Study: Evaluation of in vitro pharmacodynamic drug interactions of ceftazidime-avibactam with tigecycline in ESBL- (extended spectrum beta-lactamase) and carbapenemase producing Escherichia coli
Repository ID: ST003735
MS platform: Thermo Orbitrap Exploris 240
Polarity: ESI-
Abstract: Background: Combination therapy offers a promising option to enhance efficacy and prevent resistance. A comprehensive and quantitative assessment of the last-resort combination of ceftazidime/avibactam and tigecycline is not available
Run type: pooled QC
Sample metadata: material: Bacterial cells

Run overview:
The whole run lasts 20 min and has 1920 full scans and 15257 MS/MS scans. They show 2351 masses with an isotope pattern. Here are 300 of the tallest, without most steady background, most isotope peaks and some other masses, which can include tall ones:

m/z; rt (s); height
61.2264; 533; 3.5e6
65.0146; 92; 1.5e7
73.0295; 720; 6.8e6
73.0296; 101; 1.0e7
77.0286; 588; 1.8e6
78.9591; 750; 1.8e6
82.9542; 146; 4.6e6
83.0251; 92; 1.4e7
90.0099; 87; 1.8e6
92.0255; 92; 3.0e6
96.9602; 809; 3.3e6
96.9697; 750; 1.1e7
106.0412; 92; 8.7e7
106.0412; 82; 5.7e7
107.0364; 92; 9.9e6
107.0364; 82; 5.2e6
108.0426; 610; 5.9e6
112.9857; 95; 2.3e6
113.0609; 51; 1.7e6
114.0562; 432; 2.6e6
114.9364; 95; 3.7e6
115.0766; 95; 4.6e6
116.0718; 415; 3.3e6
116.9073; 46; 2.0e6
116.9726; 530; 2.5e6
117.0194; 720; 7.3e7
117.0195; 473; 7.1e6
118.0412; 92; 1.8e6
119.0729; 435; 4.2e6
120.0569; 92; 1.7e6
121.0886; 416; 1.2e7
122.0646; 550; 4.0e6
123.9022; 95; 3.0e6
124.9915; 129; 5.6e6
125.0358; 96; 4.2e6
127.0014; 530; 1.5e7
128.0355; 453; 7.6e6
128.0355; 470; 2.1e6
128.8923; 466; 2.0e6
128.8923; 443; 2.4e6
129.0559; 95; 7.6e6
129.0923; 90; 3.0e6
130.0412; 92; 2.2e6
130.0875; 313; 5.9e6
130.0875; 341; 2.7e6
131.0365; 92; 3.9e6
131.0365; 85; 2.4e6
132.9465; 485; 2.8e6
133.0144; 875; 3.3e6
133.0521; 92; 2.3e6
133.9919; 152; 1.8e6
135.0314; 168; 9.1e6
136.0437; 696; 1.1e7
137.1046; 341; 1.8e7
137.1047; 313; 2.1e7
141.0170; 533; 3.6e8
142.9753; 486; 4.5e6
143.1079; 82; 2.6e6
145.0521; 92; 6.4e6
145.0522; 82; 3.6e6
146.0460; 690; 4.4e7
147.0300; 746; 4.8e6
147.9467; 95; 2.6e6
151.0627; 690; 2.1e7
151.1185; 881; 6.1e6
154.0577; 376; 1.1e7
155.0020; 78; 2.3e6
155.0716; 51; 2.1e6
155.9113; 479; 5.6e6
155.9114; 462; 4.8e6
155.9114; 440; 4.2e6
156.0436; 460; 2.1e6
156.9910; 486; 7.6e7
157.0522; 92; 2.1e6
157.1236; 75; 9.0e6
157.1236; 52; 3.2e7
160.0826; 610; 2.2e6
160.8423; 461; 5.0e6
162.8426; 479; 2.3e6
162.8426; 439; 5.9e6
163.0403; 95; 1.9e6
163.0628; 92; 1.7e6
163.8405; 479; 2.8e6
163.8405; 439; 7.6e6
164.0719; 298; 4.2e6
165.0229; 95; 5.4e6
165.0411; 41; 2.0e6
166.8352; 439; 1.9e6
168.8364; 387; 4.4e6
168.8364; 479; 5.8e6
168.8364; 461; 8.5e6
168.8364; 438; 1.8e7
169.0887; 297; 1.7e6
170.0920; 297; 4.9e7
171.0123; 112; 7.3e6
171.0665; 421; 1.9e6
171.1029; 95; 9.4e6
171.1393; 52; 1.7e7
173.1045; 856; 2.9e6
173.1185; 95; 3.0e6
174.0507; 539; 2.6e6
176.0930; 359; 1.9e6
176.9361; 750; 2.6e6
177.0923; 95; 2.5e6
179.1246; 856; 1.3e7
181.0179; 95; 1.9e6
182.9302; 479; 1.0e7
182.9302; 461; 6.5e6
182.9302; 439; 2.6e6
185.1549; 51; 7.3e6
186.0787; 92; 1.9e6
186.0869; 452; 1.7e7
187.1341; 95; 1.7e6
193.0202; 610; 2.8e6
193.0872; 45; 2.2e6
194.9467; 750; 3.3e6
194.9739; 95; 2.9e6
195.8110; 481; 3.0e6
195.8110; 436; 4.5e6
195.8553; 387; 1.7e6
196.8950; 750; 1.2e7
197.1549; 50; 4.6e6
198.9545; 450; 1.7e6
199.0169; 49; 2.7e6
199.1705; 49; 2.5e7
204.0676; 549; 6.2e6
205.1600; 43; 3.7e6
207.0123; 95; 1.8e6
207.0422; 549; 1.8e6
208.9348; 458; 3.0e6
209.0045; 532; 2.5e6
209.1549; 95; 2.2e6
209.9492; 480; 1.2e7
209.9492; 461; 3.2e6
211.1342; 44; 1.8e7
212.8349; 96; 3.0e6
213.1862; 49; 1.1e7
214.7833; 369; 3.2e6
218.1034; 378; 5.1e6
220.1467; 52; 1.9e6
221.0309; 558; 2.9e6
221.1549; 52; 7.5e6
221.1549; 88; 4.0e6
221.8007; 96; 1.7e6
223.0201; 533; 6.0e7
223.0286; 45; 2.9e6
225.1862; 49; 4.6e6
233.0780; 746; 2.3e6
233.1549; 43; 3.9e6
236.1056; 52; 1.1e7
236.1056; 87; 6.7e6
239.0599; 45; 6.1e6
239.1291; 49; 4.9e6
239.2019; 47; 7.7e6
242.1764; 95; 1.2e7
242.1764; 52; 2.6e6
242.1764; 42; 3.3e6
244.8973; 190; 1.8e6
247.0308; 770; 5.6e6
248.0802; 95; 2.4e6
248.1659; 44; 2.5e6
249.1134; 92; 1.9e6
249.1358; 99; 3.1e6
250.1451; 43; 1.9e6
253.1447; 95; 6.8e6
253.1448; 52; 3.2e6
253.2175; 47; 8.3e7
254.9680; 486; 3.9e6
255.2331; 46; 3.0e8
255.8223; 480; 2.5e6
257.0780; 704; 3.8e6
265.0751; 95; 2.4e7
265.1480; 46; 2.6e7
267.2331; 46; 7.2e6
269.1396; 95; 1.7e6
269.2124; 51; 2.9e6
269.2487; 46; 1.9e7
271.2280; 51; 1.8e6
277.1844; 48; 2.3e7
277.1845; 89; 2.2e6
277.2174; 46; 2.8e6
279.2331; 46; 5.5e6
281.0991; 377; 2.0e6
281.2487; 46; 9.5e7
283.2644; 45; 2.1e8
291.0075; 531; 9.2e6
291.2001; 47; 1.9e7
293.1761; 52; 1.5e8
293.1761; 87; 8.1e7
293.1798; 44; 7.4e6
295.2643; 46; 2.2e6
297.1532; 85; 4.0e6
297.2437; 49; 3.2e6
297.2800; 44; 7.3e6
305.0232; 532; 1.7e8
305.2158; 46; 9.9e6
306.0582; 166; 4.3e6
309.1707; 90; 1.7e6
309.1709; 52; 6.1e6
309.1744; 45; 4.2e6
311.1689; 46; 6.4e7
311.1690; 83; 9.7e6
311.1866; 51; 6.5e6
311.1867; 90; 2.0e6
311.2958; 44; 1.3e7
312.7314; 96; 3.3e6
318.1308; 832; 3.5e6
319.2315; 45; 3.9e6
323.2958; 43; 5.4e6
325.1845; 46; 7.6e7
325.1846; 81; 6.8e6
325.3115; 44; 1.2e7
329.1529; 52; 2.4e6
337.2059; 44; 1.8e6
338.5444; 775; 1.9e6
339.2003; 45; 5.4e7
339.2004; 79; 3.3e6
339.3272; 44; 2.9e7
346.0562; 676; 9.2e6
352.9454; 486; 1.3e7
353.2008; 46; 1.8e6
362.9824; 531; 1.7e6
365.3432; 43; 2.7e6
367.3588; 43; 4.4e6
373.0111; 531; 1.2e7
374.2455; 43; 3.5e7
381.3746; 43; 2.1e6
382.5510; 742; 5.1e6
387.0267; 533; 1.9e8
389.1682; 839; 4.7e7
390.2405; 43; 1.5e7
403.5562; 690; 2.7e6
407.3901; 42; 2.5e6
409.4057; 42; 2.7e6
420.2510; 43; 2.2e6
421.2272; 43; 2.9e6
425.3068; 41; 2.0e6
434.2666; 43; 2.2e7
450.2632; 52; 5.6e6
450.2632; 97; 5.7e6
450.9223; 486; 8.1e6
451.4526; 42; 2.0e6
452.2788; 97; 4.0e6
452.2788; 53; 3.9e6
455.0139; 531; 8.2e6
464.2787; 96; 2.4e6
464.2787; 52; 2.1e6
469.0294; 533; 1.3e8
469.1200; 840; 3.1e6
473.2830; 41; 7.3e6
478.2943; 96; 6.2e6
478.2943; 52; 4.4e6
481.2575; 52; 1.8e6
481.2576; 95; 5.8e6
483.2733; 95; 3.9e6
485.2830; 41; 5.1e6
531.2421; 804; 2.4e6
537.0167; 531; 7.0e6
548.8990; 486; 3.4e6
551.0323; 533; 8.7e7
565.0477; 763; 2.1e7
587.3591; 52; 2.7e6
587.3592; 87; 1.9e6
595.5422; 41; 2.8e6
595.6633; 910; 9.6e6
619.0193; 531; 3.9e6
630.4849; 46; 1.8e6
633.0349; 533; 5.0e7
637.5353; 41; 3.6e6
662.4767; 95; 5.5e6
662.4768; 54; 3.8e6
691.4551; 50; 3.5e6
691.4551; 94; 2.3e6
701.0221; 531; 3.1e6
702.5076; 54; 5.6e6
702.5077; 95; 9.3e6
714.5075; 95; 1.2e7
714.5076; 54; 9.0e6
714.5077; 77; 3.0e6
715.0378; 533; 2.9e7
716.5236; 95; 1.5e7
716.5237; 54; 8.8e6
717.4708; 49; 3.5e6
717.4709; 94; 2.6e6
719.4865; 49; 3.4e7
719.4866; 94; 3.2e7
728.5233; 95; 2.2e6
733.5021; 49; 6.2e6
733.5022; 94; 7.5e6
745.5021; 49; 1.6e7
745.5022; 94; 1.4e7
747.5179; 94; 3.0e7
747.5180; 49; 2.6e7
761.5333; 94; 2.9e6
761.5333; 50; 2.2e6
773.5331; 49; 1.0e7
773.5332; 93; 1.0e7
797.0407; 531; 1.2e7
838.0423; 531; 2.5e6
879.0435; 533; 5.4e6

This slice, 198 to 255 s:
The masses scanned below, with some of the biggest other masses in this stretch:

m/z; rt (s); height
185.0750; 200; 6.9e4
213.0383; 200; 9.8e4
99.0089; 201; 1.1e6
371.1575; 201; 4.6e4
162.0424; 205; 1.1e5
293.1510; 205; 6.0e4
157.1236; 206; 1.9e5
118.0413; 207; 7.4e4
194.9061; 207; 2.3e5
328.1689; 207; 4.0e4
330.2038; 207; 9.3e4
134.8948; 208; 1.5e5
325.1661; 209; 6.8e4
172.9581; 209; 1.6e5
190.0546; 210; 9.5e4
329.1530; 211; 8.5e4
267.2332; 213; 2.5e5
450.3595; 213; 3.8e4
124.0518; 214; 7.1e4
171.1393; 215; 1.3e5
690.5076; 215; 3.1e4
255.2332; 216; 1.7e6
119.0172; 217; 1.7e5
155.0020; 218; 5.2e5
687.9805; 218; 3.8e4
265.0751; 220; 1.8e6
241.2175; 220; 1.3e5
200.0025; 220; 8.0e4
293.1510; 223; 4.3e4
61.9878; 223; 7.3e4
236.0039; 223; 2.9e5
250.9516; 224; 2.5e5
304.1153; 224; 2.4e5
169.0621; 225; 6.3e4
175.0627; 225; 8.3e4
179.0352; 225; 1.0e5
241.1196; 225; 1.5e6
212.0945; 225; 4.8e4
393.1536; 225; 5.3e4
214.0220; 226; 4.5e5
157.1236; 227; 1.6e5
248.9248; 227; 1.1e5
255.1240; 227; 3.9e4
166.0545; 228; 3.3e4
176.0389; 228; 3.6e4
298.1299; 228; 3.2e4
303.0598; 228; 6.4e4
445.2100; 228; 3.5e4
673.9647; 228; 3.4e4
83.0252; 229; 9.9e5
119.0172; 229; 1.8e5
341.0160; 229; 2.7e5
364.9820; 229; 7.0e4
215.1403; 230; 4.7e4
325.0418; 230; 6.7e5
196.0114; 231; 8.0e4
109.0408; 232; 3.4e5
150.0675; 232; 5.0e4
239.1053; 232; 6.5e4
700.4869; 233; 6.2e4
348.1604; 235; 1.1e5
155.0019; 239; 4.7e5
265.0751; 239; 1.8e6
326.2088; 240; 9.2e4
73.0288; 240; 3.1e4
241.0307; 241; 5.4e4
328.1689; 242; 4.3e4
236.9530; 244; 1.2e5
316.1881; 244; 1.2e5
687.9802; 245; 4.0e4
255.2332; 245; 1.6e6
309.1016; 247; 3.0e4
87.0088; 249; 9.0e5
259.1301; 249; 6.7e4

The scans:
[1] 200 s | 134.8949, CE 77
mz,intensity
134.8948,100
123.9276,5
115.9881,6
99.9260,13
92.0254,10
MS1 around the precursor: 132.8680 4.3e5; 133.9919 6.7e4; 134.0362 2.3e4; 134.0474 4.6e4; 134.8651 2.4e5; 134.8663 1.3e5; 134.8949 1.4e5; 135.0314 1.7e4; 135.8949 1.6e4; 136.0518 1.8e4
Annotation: Reads as inorganic or metal-containing ion. The spectrum may be mixed.

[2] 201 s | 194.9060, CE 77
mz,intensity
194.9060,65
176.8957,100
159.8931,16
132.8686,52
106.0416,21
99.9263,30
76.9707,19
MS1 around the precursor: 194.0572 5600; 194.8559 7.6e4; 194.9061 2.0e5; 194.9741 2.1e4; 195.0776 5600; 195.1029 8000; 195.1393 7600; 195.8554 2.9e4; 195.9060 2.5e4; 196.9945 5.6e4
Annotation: Reads as inorganic or metal-containing ion.

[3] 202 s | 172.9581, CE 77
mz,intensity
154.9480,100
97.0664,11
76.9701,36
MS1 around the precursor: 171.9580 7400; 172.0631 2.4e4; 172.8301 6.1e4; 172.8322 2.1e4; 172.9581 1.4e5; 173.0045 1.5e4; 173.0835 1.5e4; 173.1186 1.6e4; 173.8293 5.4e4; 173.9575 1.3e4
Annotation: The ion is C2H5O5S2-. A better scan would help confirm this.
Peaks: 154.9480 C2H3O4S2-; 76.9701 CHO2S-

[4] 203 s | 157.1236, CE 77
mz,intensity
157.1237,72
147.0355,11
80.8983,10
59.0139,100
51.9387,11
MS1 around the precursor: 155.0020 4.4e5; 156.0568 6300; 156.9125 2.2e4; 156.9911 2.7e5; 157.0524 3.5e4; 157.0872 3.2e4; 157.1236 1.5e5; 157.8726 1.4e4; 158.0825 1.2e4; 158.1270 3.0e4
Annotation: Ion C9H17O2-, likely [M-H]- of C9H18O2; structure open. The spectrum may be mixed.
Peaks: 157.1237 C9H17O2- precursor; 59.0139 C2H3O2-
Ranked candidates for C9H18O2 [M-H]-: Heptyl acetate, CCCCCCCOC(C)=O 0.28; other 0.72

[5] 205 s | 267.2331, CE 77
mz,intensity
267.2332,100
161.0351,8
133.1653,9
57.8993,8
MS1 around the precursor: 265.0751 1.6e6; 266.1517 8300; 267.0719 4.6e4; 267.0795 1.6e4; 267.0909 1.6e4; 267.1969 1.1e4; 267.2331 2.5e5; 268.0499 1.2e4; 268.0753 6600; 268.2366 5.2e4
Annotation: Tentative composition C17H31O2-.

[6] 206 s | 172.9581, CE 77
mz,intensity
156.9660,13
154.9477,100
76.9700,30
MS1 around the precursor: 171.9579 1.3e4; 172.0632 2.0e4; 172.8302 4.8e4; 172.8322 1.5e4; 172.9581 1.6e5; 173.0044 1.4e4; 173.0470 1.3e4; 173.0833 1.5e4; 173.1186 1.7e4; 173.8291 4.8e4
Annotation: The ion is C2H5O5S2-. A better scan would help confirm this.
Peaks: 154.9477 C2H3O4S2-; 76.9700 CHO2S-

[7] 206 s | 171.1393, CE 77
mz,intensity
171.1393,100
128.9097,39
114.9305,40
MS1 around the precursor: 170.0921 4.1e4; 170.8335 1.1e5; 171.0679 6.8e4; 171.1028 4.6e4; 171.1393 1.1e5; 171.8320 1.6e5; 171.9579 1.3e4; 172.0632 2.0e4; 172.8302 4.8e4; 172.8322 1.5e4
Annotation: The ion is C10H19O2-. A better scan would help confirm this. The spectrum may be mixed.

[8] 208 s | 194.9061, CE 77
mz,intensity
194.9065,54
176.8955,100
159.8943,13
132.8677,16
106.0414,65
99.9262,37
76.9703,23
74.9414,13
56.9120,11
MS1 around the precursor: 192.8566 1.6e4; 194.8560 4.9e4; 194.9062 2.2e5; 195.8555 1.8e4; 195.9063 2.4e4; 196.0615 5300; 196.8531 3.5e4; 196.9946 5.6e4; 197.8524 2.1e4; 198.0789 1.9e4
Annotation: Reads as inorganic or metal-containing ion.

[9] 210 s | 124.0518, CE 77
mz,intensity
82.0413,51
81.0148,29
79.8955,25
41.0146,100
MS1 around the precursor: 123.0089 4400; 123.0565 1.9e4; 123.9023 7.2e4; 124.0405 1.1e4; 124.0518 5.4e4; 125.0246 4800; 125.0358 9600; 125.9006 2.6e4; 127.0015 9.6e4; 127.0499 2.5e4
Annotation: Ion C5H6N3O-, likely [M-H]- of C5H7N3O; structure open. The spectrum may be mixed.
Peaks: 82.0413 C3H4N3-

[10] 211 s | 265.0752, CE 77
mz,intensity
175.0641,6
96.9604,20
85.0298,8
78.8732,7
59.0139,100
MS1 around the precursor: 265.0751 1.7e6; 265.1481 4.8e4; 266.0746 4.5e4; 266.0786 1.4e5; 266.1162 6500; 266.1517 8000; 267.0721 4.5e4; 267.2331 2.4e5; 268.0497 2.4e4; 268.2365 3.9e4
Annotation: Ion C10H17O6S-, likely [M-H]- of C10H18O6S; structure open. A better scan would help confirm this.
Peaks: 96.9604 HO4S-; 85.0298 C4H5O2-; 59.0139 C2H3O2-

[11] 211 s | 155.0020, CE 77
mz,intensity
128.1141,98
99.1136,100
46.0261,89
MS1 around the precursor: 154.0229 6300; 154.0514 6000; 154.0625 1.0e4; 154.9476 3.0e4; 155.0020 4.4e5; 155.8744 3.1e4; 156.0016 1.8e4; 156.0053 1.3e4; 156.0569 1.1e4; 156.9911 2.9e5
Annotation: Tentative composition C3H7O5S-. A better scan would help confirm this. Much of the strong signal is not assigned to this ion.

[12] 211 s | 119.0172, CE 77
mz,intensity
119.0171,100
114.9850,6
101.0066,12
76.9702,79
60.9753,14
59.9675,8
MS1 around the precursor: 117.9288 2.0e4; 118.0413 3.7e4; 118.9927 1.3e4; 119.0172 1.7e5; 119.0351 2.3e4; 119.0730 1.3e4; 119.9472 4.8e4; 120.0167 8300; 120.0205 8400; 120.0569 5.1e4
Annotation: Tentative composition C4H7O2S-.
Peaks: 119.0171 C4H7O2S- precursor; 101.0066 C4H5OS-; 76.9702 CHO2S-; 60.9753 CHOS-

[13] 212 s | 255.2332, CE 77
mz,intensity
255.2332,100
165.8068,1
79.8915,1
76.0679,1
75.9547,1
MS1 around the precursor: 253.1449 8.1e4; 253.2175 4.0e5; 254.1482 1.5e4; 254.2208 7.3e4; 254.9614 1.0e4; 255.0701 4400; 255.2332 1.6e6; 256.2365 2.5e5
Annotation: The ion is C16H31O2-. Possibly formed in the source.

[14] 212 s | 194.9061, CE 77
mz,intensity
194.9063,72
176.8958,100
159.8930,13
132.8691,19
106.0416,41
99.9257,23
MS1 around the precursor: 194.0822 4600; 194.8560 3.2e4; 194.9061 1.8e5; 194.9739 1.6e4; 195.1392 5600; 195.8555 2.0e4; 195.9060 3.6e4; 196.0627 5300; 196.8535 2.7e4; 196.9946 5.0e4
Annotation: Reads as inorganic or metal-containing ion.

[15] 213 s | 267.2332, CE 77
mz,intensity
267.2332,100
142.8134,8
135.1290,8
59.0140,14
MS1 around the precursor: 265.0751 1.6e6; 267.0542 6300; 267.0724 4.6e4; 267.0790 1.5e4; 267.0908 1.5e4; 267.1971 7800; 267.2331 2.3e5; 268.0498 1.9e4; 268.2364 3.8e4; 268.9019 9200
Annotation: Tentative composition C17H31O2-.

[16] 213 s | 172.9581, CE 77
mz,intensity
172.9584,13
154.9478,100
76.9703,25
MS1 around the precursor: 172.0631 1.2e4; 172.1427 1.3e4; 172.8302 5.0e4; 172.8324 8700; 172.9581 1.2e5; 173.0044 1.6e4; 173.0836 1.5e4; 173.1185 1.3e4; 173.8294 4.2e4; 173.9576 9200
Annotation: The ion is C2H5O5S2-. A better scan would help confirm this.
Peaks: 172.9584 C2H5O5S2- precursor; 154.9478 C2H3O4S2-; 76.9703 CHO2S-

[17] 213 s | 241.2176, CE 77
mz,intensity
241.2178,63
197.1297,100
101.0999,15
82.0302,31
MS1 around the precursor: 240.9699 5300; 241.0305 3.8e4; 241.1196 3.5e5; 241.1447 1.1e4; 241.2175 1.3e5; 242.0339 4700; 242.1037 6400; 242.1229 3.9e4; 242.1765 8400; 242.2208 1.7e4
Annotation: The ion is C15H29O2-. Much of the strong signal is not assigned to this ion. The spectrum may be mixed.

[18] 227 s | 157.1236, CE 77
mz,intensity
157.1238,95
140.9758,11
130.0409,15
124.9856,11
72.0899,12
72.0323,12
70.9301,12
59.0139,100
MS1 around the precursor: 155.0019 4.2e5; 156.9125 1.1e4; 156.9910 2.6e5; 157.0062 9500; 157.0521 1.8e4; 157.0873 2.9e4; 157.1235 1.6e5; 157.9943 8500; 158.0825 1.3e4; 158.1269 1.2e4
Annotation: Ion C9H17O2-, likely [M-H]- of C9H18O2; structure open.
Peaks: 157.1238 C9H17O2- precursor; 59.0139 C2H3O2-
Ranked candidates for C9H18O2 [M-H]-: Heptyl acetate, CCCCCCCOC(C)=O 0.08; Methyl n-octanoate, CCCCCCCC(=O)OC 0.08; 3,5,5-trimethyl-hexanoic acid, CC(CC(=O)O)CC(C)(C)C 0.04; 4-Methyl-octanoic Acid, CCCCC(C)CCC(=O)O 0.04; other 0.76

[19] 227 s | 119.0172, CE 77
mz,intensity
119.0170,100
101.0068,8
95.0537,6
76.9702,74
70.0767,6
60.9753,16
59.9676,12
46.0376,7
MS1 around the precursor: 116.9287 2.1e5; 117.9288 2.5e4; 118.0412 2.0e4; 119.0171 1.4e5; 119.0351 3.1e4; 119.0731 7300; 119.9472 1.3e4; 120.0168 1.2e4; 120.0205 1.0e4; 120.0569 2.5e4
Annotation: Tentative composition C4H7O2S-.
Peaks: 119.0170 C4H7O2S- precursor; 101.0068 C4H5OS-; 76.9702 CHO2S-; 60.9753 CHOS-

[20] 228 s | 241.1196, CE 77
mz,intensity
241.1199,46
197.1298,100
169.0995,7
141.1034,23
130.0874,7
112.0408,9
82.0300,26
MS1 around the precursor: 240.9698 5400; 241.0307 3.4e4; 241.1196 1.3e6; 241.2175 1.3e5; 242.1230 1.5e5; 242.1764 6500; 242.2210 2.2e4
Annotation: Ion C11H17N2O4-, likely [M-H]- of C11H18N2O4; structure open.
Peaks: 241.1199 C11H17N2O4- precursor; 197.1298 C10H17N2O2-; 141.1034 C7H13N2O-; 130.0874 C6H12NO2-; 112.0408 C5H6NO2-; 82.0300 C4H4NO-
Ranked candidates for C11H18N2O4 [M-H]-: Pyroglutamylleucine, CC(C)CC(NC(=O)C1CCC(=O)N1)C(=O)O 0.41; PyroglutamylIsoleucine, CCC(C)C(NC(=O)C1CCC(=O)N1)C(=O)O 0.28; 2-[(5-oxopyrrolidine-2-carbonyl)amino]hexanoic acid, CCCCC(NC(=O)C1CCC(=O)N1)C(=O)O 0.05; other 0.26

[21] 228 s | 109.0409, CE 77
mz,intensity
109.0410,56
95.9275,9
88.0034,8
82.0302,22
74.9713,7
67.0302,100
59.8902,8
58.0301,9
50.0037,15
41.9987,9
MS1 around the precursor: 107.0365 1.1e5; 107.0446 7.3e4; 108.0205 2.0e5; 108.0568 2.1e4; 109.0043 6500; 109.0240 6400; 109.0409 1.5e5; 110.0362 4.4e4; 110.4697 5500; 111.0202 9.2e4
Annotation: Ion C5H5N2O-, likely [M-H]- of C5H6N2O; structure open.
Peaks: 109.0410 C5H5N2O- precursor; 82.0302 C4H4NO-; 67.0302 C3H3N2-; 50.0037 C3N-; 41.9987 CNO-
Ranked candidates for C5H6N2O [M-H]-: N-[(Z)-2-cyanoethenyl]acetamide, CC(=O)NC=CC#N 0.36; N-(1-cyanoethenyl)acetamide, C=C(C#N)NC(C)=O 0.12; 1-Acetylimidazole, CC(=O)n1ccnc1 0.04; other 0.48

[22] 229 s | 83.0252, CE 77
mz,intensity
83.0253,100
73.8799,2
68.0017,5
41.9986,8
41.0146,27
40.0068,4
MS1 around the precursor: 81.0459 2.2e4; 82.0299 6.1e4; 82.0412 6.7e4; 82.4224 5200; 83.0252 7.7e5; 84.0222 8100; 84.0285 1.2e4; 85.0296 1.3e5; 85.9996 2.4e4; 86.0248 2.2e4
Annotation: Ion C3H3N2O-, likely [M-H]- of C3H4N2O; structure open.
Peaks: 83.0253 C3H3N2O- precursor; 68.0017 C2N2O-•; 41.9986 CNO-
Ranked candidates for C3H4N2O [M-H]-: N-cyanoacetamide, CC(=O)NC#N 0.43; other 0.57

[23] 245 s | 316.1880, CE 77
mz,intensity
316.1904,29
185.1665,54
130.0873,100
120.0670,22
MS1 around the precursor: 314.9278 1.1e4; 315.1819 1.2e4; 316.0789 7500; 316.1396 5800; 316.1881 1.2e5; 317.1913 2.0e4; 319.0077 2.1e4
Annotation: Ion C14H26N3O5-, likely [M-H]- of C14H27N3O5; structure open. Likely class: Carboxylic acids and derivatives.
Peaks: 316.1904 C14H26N3O5- precursor; 185.1665 C10H21N2O-; 130.0873 C6H12NO2-; 120.0670 C4H10NO3-
Ranked candidates for C14H27N3O5 [M-H]-: Ser-Val-Leu, CC(C)CC(NC(=O)C(NC(=O)C(N)CO)C(C)C)C(=O)O 0.37; Ser-Val-Ile, CCC(C)C(NC(=O)C(NC(=O)C(N)CO)C(C)C)C(=O)O 0.19; CC(C)CC(NC(=O)C(NC(=O)C(O)CN)C(C)C)C(=O)O 0.06; other 0.38

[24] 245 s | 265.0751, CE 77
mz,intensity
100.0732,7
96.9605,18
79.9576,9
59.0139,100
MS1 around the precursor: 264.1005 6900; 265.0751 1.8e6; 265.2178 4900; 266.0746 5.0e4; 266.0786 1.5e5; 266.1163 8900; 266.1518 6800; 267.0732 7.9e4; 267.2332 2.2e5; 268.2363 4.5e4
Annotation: The ion is C10H17O6S-. A better scan would help confirm this.
Peaks: 96.9605 HO4S-; 59.0139 C2H3O2-

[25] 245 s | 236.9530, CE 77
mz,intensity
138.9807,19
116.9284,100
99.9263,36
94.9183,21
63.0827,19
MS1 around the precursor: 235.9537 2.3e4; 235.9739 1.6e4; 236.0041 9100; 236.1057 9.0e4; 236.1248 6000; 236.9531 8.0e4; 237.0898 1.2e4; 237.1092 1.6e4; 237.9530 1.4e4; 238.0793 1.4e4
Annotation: Reads as inorganic or metal-containing ion.

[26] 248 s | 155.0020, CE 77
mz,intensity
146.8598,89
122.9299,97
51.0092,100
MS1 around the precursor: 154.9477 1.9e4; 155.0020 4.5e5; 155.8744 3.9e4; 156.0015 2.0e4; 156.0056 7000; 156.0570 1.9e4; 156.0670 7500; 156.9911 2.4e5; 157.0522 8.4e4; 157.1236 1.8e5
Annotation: Tentative composition C3H7O5S-.

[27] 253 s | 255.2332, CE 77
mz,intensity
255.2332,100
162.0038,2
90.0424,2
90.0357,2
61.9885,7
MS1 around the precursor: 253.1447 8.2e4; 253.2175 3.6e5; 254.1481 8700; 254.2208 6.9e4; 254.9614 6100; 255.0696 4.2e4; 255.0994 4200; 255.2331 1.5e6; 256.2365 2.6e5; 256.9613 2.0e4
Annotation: The ion is C16H31O2-.

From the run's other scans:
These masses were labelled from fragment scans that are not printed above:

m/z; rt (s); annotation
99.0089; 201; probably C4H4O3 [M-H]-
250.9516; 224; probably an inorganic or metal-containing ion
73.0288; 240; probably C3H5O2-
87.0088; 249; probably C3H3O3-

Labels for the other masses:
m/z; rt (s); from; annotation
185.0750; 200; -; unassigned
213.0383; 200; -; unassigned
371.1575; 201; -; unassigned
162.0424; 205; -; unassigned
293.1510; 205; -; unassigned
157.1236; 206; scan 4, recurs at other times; probably C9H18O2 [M-H]- (the spectrum may be mixed) (perhaps background, or a peak's tail)
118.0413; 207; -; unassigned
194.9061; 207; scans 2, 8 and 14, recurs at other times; probably an inorganic or metal-containing ion (perhaps background, or a peak's tail)
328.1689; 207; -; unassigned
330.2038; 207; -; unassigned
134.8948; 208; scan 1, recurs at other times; probably an inorganic or metal-containing ion (perhaps background, or a peak's tail)
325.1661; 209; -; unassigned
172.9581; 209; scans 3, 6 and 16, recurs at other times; probably C2H5O5S2- (perhaps background, or a peak's tail)
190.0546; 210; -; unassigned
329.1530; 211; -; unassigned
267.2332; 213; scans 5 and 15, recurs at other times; tentatively C17H31O2- (perhaps background, or a peak's tail)
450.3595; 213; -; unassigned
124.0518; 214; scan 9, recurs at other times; probably C5H7N3O [M-H]- (the spectrum may be mixed) (perhaps background, or a peak's tail)
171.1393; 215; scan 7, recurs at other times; probably C10H19O2- (the spectrum may be mixed) (perhaps background, or a peak's tail)
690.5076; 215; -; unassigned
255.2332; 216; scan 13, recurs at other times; probably C16H31O2- (perhaps background, or a peak's tail)
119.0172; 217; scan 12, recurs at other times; tentatively C4H7O2S- (perhaps background, or a peak's tail)
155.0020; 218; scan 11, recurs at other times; tentatively C3H7O5S- (the spectrum may be mixed) (perhaps background, or a peak's tail)
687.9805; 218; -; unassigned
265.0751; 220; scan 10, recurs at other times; probably C10H18O6S [M-H]- (perhaps background, or a peak's tail)
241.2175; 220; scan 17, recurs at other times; probably C15H29O2- (the spectrum may be mixed) (perhaps background, or a peak's tail)
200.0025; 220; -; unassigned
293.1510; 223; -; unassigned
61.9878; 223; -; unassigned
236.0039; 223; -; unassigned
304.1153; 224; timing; probably [M+NO3]- of the molecule that gives 241.1196 (C11H18N2O4)
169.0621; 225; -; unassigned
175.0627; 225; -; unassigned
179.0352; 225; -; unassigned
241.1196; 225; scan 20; probably C11H18N2O4 [M-H]-
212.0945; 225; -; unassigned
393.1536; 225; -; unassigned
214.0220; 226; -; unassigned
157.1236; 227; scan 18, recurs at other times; probably C9H18O2 [M-H]- (perhaps background, or a peak's tail)
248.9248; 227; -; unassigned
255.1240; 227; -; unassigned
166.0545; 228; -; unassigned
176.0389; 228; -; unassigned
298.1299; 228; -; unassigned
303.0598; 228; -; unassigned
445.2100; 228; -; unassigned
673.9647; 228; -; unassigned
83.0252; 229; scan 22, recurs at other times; probably C3H4N2O [M-H]- (perhaps background, or a peak's tail)
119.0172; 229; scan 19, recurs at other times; tentatively C4H7O2S- (perhaps background, or a peak's tail)
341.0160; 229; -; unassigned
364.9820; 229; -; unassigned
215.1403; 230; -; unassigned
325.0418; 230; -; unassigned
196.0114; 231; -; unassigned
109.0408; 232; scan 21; probably C5H6N2O [M-H]-
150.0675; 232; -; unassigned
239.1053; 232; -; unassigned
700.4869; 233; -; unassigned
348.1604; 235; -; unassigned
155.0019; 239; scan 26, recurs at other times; tentatively C3H7O5S- (perhaps background, or a peak's tail)
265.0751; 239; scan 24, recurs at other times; probably C10H17O6S- (perhaps background, or a peak's tail)
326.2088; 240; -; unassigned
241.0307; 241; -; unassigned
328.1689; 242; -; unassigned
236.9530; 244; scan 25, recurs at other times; probably an inorganic or metal-containing ion (perhaps background, or a peak's tail)
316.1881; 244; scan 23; probably C14H27N3O5 [M-H]-
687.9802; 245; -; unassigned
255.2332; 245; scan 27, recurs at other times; probably C16H31O2- (perhaps background, or a peak's tail)
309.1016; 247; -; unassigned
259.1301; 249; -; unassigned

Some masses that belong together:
- At 225 s, 2 masses probably come from one molecule, C11H18N2O4: 241.1196 [M-H]- and 304.1153 [M+NO3]-.